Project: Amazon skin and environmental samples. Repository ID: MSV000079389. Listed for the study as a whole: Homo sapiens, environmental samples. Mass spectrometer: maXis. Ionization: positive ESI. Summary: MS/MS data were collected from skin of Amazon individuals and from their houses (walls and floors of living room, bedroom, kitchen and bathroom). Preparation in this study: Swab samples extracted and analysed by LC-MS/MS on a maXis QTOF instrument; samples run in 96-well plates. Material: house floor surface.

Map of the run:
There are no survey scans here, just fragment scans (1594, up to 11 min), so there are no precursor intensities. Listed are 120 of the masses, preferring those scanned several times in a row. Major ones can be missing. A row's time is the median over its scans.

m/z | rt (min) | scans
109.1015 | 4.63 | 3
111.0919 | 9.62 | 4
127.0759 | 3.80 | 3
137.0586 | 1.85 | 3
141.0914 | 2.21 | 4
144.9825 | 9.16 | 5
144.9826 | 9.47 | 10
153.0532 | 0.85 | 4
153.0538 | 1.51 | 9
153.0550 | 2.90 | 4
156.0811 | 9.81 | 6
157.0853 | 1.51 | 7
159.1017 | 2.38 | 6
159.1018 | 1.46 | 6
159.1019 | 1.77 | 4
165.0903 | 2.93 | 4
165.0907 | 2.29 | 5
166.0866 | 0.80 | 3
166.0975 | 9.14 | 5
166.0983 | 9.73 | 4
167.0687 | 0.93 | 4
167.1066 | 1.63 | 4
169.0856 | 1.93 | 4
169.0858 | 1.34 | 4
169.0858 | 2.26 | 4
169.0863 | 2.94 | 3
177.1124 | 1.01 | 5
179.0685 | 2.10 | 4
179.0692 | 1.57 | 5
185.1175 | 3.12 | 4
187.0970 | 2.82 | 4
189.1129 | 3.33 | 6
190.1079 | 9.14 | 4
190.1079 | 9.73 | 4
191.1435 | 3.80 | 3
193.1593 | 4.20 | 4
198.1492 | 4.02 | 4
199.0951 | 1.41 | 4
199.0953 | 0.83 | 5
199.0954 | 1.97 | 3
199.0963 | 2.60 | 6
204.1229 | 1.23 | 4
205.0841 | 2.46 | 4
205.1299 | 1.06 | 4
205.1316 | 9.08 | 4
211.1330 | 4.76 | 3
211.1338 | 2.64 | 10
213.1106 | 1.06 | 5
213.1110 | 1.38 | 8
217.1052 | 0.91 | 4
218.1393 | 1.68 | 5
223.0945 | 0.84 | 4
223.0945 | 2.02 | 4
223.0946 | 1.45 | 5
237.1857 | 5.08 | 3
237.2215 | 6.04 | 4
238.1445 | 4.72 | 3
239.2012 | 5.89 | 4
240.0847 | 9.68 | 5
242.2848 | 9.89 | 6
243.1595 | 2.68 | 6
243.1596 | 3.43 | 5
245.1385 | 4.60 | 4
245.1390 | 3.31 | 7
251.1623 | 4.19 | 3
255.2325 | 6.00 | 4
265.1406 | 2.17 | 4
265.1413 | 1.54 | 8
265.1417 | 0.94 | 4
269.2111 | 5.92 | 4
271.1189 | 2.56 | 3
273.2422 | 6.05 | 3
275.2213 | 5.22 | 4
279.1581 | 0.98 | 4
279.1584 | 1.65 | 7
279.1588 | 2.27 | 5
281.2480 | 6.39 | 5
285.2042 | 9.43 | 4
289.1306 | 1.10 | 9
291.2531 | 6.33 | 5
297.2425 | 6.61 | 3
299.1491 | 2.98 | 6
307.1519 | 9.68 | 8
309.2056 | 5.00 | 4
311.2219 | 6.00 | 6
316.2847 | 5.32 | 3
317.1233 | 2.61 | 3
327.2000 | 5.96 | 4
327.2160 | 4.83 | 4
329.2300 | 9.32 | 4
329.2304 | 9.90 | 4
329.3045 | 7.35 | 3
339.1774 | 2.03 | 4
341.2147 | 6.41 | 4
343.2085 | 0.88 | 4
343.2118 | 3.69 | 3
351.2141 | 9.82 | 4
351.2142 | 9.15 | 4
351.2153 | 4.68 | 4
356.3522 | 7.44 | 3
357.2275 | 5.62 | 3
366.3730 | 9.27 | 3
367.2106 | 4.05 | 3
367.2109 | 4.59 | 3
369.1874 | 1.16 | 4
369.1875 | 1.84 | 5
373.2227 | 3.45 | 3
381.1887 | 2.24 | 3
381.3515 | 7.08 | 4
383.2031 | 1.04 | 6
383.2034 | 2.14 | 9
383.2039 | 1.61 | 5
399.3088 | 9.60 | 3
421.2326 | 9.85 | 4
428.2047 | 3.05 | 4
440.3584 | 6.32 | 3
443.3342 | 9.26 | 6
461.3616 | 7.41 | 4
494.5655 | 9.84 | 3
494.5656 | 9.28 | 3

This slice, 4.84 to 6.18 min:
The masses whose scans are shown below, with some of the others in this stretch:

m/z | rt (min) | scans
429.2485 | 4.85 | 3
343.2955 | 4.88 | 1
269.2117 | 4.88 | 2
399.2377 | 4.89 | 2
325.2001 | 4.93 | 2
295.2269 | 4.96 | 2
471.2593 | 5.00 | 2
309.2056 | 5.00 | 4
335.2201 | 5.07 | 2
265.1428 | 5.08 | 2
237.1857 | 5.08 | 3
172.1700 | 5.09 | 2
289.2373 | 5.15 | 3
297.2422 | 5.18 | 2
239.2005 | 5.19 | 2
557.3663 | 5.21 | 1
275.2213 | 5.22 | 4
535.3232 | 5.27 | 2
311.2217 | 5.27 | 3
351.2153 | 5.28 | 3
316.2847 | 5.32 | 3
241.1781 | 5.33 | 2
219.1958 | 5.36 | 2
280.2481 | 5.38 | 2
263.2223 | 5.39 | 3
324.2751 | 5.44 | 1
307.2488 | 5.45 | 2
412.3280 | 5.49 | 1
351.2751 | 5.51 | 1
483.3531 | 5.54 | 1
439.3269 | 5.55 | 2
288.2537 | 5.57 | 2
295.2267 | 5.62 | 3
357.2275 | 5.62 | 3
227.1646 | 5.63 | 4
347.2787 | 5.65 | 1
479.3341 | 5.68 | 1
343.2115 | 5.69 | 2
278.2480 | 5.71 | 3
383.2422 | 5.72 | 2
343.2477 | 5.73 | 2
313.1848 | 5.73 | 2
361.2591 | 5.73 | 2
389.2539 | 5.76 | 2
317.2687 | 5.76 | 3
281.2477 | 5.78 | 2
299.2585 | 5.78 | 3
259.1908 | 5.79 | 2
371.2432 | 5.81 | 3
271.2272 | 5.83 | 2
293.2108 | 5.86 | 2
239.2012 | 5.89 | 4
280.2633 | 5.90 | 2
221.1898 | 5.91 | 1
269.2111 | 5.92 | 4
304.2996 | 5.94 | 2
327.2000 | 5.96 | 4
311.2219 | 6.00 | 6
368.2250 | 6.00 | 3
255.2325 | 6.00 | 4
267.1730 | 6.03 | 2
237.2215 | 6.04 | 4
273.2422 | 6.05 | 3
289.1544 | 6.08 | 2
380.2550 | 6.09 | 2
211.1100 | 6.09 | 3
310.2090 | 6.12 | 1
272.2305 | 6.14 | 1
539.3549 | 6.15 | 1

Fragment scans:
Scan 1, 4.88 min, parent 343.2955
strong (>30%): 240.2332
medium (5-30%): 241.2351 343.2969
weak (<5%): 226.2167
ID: The ion is C19H39N2O3+. Class: Carboxylic acids and derivatives.
Peak assignments: 226.2167: C14H28NO+ | 240.2332: C15H30NO+ | 343.2969: C19H39N2O3+ (precursor)

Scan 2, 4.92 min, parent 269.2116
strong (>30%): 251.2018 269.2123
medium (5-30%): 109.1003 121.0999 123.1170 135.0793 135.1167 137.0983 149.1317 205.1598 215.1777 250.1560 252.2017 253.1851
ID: The ion is C16H29O3+.
Peak assignments: 109.1003: C8H13+ | 123.1170: C9H15+ | 135.1167: C10H15+ | 149.1317: C11H17+ | 205.1598: C14H21O+ | 251.2018: C16H27O2+ (loss of H2O) | 269.2123: C16H29O3+ (precursor)

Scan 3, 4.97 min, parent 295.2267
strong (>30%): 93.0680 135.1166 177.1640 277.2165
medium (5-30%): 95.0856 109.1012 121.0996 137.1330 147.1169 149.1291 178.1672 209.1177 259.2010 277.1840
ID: The ion is C18H31O3+.
Peak assignments: 95.0856: C7H11+ | 109.1012: C8H13+ | 135.1166: C10H15+ | 137.1330: C10H17+ | 147.1169: C11H15+ | 177.1640: C13H21+ | 209.1177: C12H17O3+ (loss of C6H14) | 277.2165: C18H29O2+ (loss of H2O)

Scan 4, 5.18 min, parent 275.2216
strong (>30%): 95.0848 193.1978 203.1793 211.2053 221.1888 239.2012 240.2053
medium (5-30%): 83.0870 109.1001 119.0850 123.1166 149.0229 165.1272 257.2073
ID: Likely formula C15H30O4 ([M+H]+, ion C15H31O4+).
Peak assignments: 95.0848: C7H11+ | 109.1001: C8H13+ | 119.0850: C9H11+ | 123.1166: C9H15+ | 203.1793: C15H23+ | 211.2053: C14H27O+ (loss of CH2O2 + H2O) | 221.1888: C15H25O+ (loss of 3 H2O) | 239.2012: C15H27O2+ (loss of 2 H2O)

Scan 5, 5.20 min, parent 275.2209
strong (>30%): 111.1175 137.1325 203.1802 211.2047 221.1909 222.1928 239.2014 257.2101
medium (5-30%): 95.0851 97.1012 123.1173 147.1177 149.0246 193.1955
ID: Likely formula C15H30O4 ([M+H]+, ion C15H31O4+).
Peak assignments: 95.0851: C7H11+ | 97.1012: C7H13+ | 111.1175: C8H15+ | 123.1173: C9H15+ | 137.1325: C10H17+ | 147.1177: C11H15+ | 193.1955: C14H25+ | 203.1802: C15H23+ | 211.2047: C14H27O+ (loss of CH2O2 + H2O) | 221.1909: C15H25O+ (loss of 3 H2O) | 239.2014: C15H27O2+ (loss of 2 H2O) | 257.2101: C15H29O3+ (loss of H2O)

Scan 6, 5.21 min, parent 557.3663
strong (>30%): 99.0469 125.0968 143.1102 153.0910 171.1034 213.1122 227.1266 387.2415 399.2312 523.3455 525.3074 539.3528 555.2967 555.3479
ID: Precursor loses H2O to 539.3528. Small ions: 125.0968 C8H13O+.

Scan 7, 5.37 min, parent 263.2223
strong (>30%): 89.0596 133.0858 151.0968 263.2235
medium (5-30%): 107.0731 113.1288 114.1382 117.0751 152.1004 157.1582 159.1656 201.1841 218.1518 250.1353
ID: Likely formula C14H30O4 ([M+H]+, ion C14H31O4+). Class: Organooxygen compounds.
Peak assignments: 151.0968: C6H15O4+ | 157.1582: C10H21O+ | 201.1841: C12H25O2+ (loss of C2H6O2) | 263.2235: C14H31O4+ (precursor)
Ranked candidates for C14H30O4 [M+H]+: 0.50 2-[2-(2-octoxyethoxy)ethoxy]ethanol, CCCCCCCCOCCOCCOCCO | 0.04 2-[2-[2-(2-ethylhexoxy)ethoxy]ethoxy]ethanol, CCCCC(CC)COCCOCCOCCO | 0.46 none of these

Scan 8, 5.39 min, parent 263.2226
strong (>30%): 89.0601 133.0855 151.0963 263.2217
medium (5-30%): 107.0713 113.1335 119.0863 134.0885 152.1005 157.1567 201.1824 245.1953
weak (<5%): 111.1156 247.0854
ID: Likely formula C14H30O4 ([M+H]+, ion C14H31O4+).
Peak assignments: 107.0713: C4H11O3+ | 113.1335: C8H17+ | 119.0863: C9H11+ | 151.0963: C6H15O4+ | 263.2217: C14H31O4+ (precursor)
Ranked candidates for C14H30O4 [M+H]+: 0.50 2-[2-(2-octoxyethoxy)ethoxy]ethanol, CCCCCCCCOCCOCCOCCO | 0.04 2-[2-[2-(2-ethylhexoxy)ethoxy]ethoxy]ethanol, CCCCC(CC)COCCOCCOCCO | 0.46 none of these

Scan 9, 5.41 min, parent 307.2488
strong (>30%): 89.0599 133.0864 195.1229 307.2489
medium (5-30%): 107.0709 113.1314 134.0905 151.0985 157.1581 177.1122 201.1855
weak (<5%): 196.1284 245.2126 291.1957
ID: The ion is C16H35O5+. Class: Organooxygen compounds.
Peak assignments: 89.0599: C4H9O2+ | 107.0709: C4H11O3+ | 113.1314: C8H17+ | 133.0864: C6H13O3+ | 157.1581: C10H21O+ | 177.1122: C8H17O4+ | 195.1229: C8H19O5+ | 201.1855: C12H25O2+ | 245.2126: C14H29O3+ (loss of C2H6O2) | 307.2489: C16H35O5+ (precursor)

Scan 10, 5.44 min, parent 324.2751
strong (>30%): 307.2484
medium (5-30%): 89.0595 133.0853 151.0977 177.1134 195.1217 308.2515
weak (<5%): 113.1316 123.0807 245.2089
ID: Likely formula C16H34O5 ([M+NH4]+, ion C16H38NO5+). Class: Organooxygen compounds.
Peak assignments: 89.0595: C4H9O2+ | 113.1316: C8H17+ | 133.0853: C6H13O3+ | 195.1217: C8H19O5+ | 307.2484: C16H35O5+ (loss of NH3)
Ranked candidates for C16H34O5 [M+NH4]+: 0.47 CCCCCCCCOCCOCCOCCOCCO | 0.11 2-[2-[2-[2-(6-methylheptoxy)ethoxy]ethoxy]ethoxy]ethanol, CC(C)CCCCCOCCOCCOCCOCCO | 0.09 2-[2-[2-[2-(5-methylheptoxy)ethoxy]ethoxy]ethoxy]ethanol, CCC(C)CCCCOCCOCCOCCOCCO | 0.06 2-[2-[2-[2-(3-methylheptoxy)ethoxy]ethoxy]ethoxy]ethanol, CCCCC(C)CCOCCOCCOCCOCCO | 0.27 none of these

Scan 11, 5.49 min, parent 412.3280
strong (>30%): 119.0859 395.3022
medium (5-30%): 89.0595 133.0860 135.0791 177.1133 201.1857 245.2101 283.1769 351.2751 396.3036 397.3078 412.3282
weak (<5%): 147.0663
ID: Likely formula C20H42O7 ([M+NH4]+, ion C20H46NO7+). Class: Organooxygen compounds.
Peak assignments: 89.0595: C4H9O2+ | 119.0859: C9H11+ | 133.0860: C6H13O3+ | 177.1133: C8H17O4+ | 201.1857: C12H25O2+ | 283.1769: C12H27O7+ | 351.2751: C18H39O6+ (loss of C2H7NO) | 395.3022: C20H43O7+ (loss of NH3) | 412.3282: C20H46NO7+ (precursor)
Ranked candidates for C20H42O7 [M+NH4]+: 0.47 CCCCCCCCOCCOCCOCCOCCOCCOCCO | 0.53 none of these

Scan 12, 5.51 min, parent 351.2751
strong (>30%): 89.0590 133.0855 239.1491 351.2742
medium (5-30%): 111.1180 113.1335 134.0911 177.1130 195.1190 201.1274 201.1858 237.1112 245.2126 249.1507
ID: Likely formula C18H38O6 ([M+H]+, ion C18H39O6+). Class: Organooxygen compounds.
Peak assignments: 89.0590: C4H9O2+ | 113.1335: C8H17+ | 133.0855: C6H13O3+ | 177.1130: C8H17O4+ | 201.1858: C12H25O2+ | 239.1491: C10H23O6+ | 245.2126: C14H29O3+ | 351.2742: C18H39O6+ (precursor)
Ranked candidates for C18H38O6 [M+H]+: 0.38 3,6,9,12,15-Pentaoxatricosan-1-ol, CCCCCCCCOCCOCCOCCOCCOCCO | 0.04 CCCCCC(C)COCCOCCOCCOCCOCCO | 0.58 none of these

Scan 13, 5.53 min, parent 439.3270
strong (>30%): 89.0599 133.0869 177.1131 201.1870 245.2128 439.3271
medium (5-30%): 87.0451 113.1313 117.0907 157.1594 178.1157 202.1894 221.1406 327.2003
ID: Likely formula C22H46O8 ([M+H]+, ion C22H47O8+). Class: Organooxygen compounds.
Peak assignments: 87.0451: C4H7O2+ | 89.0599: C4H9O2+ | 117.0907: C6H13O2+ | 133.0869: C6H13O3+ | 157.1594: C10H21O+ | 177.1131: C8H17O4+ | 245.2128: C14H29O3+ | 327.2003: C14H31O8+ | 439.3271: C22H47O8+ (precursor)
Ranked candidates for C22H46O8 [M+H]+: 0.27 CCCCCCCCOCCOCCOCCOCCOCCOCCOCCO | 0.73 none of these

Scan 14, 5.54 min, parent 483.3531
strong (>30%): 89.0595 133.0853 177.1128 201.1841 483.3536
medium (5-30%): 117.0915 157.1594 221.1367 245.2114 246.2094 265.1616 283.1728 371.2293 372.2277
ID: Likely formula C24H50O9 ([M+H]+, ion C24H51O9+). Class: Organooxygen compounds.
Peak assignments: 89.0595: C4H9O2+ | 117.0915: C6H13O2+ | 133.0853: C6H13O3+ | 157.1594: C10H21O+ | 177.1128: C8H17O4+ | 201.1841: C12H25O2+ | 245.2114: C14H29O3+ | 371.2293: C16H35O9+ | 483.3536: C24H51O9+ (precursor)
Ranked candidates for C24H50O9 [M+H]+: 0.27 CCCCCCCCOCCOCCOCCOCCOCCOCCOCCOCCO | 0.73 none of these

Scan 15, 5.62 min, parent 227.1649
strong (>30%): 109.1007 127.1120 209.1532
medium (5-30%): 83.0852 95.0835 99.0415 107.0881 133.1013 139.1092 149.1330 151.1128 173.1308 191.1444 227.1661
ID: The ion is C13H23O3+.
Peak assignments: 83.0852: C6H11+ | 109.1007: C8H13+ | 127.1120: C8H15O+ | 133.1013: C10H13+ | 149.1330: C11H17+ (loss of C2H6O3) | 151.1128: C10H15O+ (loss of C3H8O2) | 209.1532: C13H21O2+ (loss of H2O) | 227.1661: C13H23O3+ (precursor)

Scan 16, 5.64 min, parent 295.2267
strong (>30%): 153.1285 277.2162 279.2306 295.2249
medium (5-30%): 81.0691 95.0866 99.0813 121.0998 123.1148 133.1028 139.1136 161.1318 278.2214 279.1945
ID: The ion is C18H31O3+.
Peak assignments: 81.0691: C6H9+ | 95.0866: C7H11+ | 99.0813: C6H11O+ | 161.1318: C12H17+ | 277.2162: C18H29O2+ (loss of H2O) | 279.1945: C17H27O3+ (loss of CH4) | 295.2249: C18H31O3+ (precursor)

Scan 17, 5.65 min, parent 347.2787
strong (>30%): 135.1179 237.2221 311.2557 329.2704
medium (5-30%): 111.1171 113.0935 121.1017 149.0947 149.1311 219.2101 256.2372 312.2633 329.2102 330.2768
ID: Tentative composition C19H39O5+.
Peak assignments: 111.1171: C8H15+ | 121.1017: C9H13+ | 135.1179: C10H15+ | 219.2101: C16H27+ | 237.2221: C16H29O+ | 329.2704: C19H37O4+ (loss of H2O)

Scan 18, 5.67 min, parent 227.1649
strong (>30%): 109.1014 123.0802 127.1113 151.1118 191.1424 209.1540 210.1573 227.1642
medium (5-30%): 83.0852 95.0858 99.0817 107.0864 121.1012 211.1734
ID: The ion is C13H23O3+.
Peak assignments: 83.0852: C6H11+ | 95.0858: C7H11+ | 107.0864: C8H11+ | 109.1014: C8H13+ | 121.1012: C9H13+ | 123.0802: C8H11O+ | 127.1113: C8H15O+ | 151.1118: C10H15O+ (loss of C3H8O2) | 191.1424: C13H19O+ (loss of 2 H2O) | 209.1540: C13H21O2+ (loss of H2O) | 227.1642: C13H23O3+ (precursor)

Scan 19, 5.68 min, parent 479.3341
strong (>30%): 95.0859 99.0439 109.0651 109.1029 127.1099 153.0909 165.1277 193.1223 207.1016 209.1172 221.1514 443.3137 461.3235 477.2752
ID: Precursor loses H2O to 461.3235, 2 H2O to 443.3137. Small ions: 165.1277 C11H17O+, 109.0651 C7H9O+, 95.0859 C7H11+.

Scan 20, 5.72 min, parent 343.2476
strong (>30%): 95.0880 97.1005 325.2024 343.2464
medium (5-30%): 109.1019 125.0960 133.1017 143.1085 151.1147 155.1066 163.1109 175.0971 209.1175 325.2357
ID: Tentative composition C19H35O5+.

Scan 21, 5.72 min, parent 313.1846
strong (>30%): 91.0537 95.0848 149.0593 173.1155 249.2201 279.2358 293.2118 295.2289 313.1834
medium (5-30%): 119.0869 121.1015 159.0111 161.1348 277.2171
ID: Small ions: 121.1015 C9H13+, 95.0848 C7H11+, 91.0537 C7H7+. Commonly read as 91.0537 (benzyl or tropylium), though other structures fit.

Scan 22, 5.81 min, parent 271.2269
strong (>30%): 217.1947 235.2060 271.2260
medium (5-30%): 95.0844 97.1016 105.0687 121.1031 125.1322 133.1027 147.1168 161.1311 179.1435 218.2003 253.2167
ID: The ion is C16H31O3+.
Peak assignments: 97.1016: C7H13+ | 125.1322: C9H17+ | 147.1168: C11H15+ | 217.1947: C16H25+ (loss of 3 H2O) | 235.2060: C16H27O+ (loss of 2 H2O) | 253.2167: C16H29O2+ (loss of H2O) | 271.2260: C16H31O3+ (precursor)

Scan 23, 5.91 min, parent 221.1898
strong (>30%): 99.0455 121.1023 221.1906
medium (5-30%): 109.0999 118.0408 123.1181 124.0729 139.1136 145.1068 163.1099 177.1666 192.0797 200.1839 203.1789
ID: The ion is C15H25O+. Much of the strong signal is not assigned to this ion.

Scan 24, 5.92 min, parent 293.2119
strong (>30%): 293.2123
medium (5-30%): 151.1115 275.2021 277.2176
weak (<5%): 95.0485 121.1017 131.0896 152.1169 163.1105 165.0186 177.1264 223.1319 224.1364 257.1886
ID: The ion is C18H29O3+.
Peak assignments: 95.0485: C6H7O+ | 121.1017: C9H13+ | 151.1115: C10H15O+ | 177.1264: C12H17O+ | 223.1319: C13H19O3+ (loss of C5H10) | 257.1886: C18H25O+ (loss of 2 H2O) | 275.2021: C18H27O2+ (loss of H2O) | 293.2123: C18H29O3+ (precursor)
Ranked candidates for C18H28O3 [M+H]+: 0.10 Mueggelone, CCC=CCC1OC1C=CC1CCCCCCCC(=O)O1 | 0.08 12,13(S)-EOTrE, CCC=CCC1OC1=CC=CCCCCCCCC(=O)O | 0.82 none of these

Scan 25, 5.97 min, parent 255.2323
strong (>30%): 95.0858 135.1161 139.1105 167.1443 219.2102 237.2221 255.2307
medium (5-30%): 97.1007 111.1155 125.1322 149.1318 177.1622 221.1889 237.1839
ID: The ion is C16H31O2+.
Peak assignments: 95.0858: C7H11+ | 97.1007: C7H13+ | 125.1322: C9H17+ | 135.1161: C10H15+ | 219.2102: C16H27+ (loss of 2 H2O) | 221.1889: C15H25O+ | 237.2221: C16H29O+ (loss of H2O) | 255.2307: C16H31O2+ (precursor)

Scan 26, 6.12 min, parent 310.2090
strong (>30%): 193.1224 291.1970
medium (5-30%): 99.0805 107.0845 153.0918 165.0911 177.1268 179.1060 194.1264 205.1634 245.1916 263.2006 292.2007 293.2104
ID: Tentative composition C18H29O4+. What was isolated is the M+1 isotope of that ion.

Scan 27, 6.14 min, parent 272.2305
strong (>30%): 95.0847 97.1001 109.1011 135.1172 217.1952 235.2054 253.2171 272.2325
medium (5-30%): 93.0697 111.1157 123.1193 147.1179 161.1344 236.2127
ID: Tentative composition C16H31O3+. What was isolated is the M+1 isotope of that ion.

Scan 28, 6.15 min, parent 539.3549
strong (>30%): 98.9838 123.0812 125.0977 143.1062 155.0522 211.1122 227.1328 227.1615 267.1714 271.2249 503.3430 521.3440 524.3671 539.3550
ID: Precursor loses H2O to 521.3440. Small ions: 123.0812 C8H11O+.

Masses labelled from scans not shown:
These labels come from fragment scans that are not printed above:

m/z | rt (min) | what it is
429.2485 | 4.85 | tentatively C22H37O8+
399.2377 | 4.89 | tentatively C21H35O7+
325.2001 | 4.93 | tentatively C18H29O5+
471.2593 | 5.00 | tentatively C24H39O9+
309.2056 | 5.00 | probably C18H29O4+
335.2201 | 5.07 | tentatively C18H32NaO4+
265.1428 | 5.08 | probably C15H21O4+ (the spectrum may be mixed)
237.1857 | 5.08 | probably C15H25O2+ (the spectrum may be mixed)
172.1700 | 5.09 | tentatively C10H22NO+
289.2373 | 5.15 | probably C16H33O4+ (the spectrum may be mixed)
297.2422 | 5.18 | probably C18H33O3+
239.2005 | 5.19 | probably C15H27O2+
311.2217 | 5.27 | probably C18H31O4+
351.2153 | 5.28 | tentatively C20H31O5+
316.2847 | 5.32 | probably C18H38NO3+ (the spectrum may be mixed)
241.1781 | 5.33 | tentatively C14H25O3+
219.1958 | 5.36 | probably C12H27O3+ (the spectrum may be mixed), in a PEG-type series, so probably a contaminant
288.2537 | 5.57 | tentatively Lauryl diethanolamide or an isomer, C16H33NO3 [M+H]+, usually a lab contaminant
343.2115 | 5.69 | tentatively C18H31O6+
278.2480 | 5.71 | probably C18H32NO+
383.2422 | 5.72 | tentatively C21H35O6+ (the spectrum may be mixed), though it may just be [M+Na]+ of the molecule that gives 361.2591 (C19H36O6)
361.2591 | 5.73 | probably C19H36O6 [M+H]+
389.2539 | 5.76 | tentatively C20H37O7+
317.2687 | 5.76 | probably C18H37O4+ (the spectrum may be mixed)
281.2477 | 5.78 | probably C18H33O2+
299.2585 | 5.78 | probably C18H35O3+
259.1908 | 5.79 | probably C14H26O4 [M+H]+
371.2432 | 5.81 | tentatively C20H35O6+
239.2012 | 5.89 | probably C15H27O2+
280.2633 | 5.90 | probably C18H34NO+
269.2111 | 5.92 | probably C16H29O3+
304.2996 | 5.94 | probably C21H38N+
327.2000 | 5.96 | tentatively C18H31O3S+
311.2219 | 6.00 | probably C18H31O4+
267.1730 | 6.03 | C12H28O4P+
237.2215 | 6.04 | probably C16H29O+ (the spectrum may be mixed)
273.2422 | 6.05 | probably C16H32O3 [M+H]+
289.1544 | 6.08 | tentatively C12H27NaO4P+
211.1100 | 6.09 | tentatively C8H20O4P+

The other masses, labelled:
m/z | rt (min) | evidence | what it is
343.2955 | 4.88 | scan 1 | C19H39N2O3+
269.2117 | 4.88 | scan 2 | C16H29O3+
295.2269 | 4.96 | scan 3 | C18H31O3+
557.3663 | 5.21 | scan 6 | unknown
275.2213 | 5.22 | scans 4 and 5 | probably C15H30O4 [M+H]+
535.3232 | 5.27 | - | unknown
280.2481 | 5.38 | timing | probably [M+NH4]+ of the molecule that gives 263.2223 (C14H30O4), in a PEG-type series, so probably a contaminant
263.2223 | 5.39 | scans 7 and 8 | probably C14H30O4 [M+H]+, in a PEG-type series, so probably a contaminant
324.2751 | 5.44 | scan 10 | probably C16H34O5 [M+NH4]+
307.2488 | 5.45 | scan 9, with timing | probably [M+H]+ of the molecule that gives 324.2751 (C16H34O5)
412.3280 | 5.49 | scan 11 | probably C20H42O7 [M+NH4]+
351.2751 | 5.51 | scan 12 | probably C18H38O6 [M+H]+, in a PEG-type series, so probably a contaminant
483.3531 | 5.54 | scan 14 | probably C24H50O9 [M+H]+, in a PEG-type series, so probably a contaminant
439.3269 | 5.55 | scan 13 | probably C22H46O8 [M+H]+, in a PEG-type series, so probably a contaminant
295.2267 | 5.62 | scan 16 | C18H31O3+
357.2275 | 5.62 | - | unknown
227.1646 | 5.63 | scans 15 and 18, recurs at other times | C13H23O3+ (perhaps background, or a peak's tail)
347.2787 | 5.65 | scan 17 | tentatively C19H39O5+
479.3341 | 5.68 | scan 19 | unknown
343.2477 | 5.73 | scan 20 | tentatively C19H35O5+
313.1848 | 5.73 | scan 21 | unknown
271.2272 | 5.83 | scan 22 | C16H31O3+
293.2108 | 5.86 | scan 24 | C18H29O3+
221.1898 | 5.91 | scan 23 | probably C15H25O+ (the spectrum may be mixed)
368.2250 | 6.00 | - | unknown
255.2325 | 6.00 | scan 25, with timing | probably [M+H-H2O]+ of the molecule that gives 273.2422 (C16H32O3)
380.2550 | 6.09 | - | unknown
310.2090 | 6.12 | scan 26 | perhaps an isotope peak of C18H29O4+
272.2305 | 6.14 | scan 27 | perhaps an isotope peak of C16H31O3+
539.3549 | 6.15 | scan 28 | unknown

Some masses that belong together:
- At 5.39 min, 2 masses probably come from one molecule, C14H30O4, in a PEG-type series, so probably a contaminant: 263.2223 [M+H]+ and 280.2481 [M+NH4]+.
- At 5.44 min, 2 masses probably come from one molecule, C16H34O5: 324.2751 [M+NH4]+ and 307.2488 [M+H]+.
- At 6.05 min, 2 masses probably come from one molecule, C16H32O3: 273.2422 [M+H]+ and 255.2325 [M+H-H2O]+.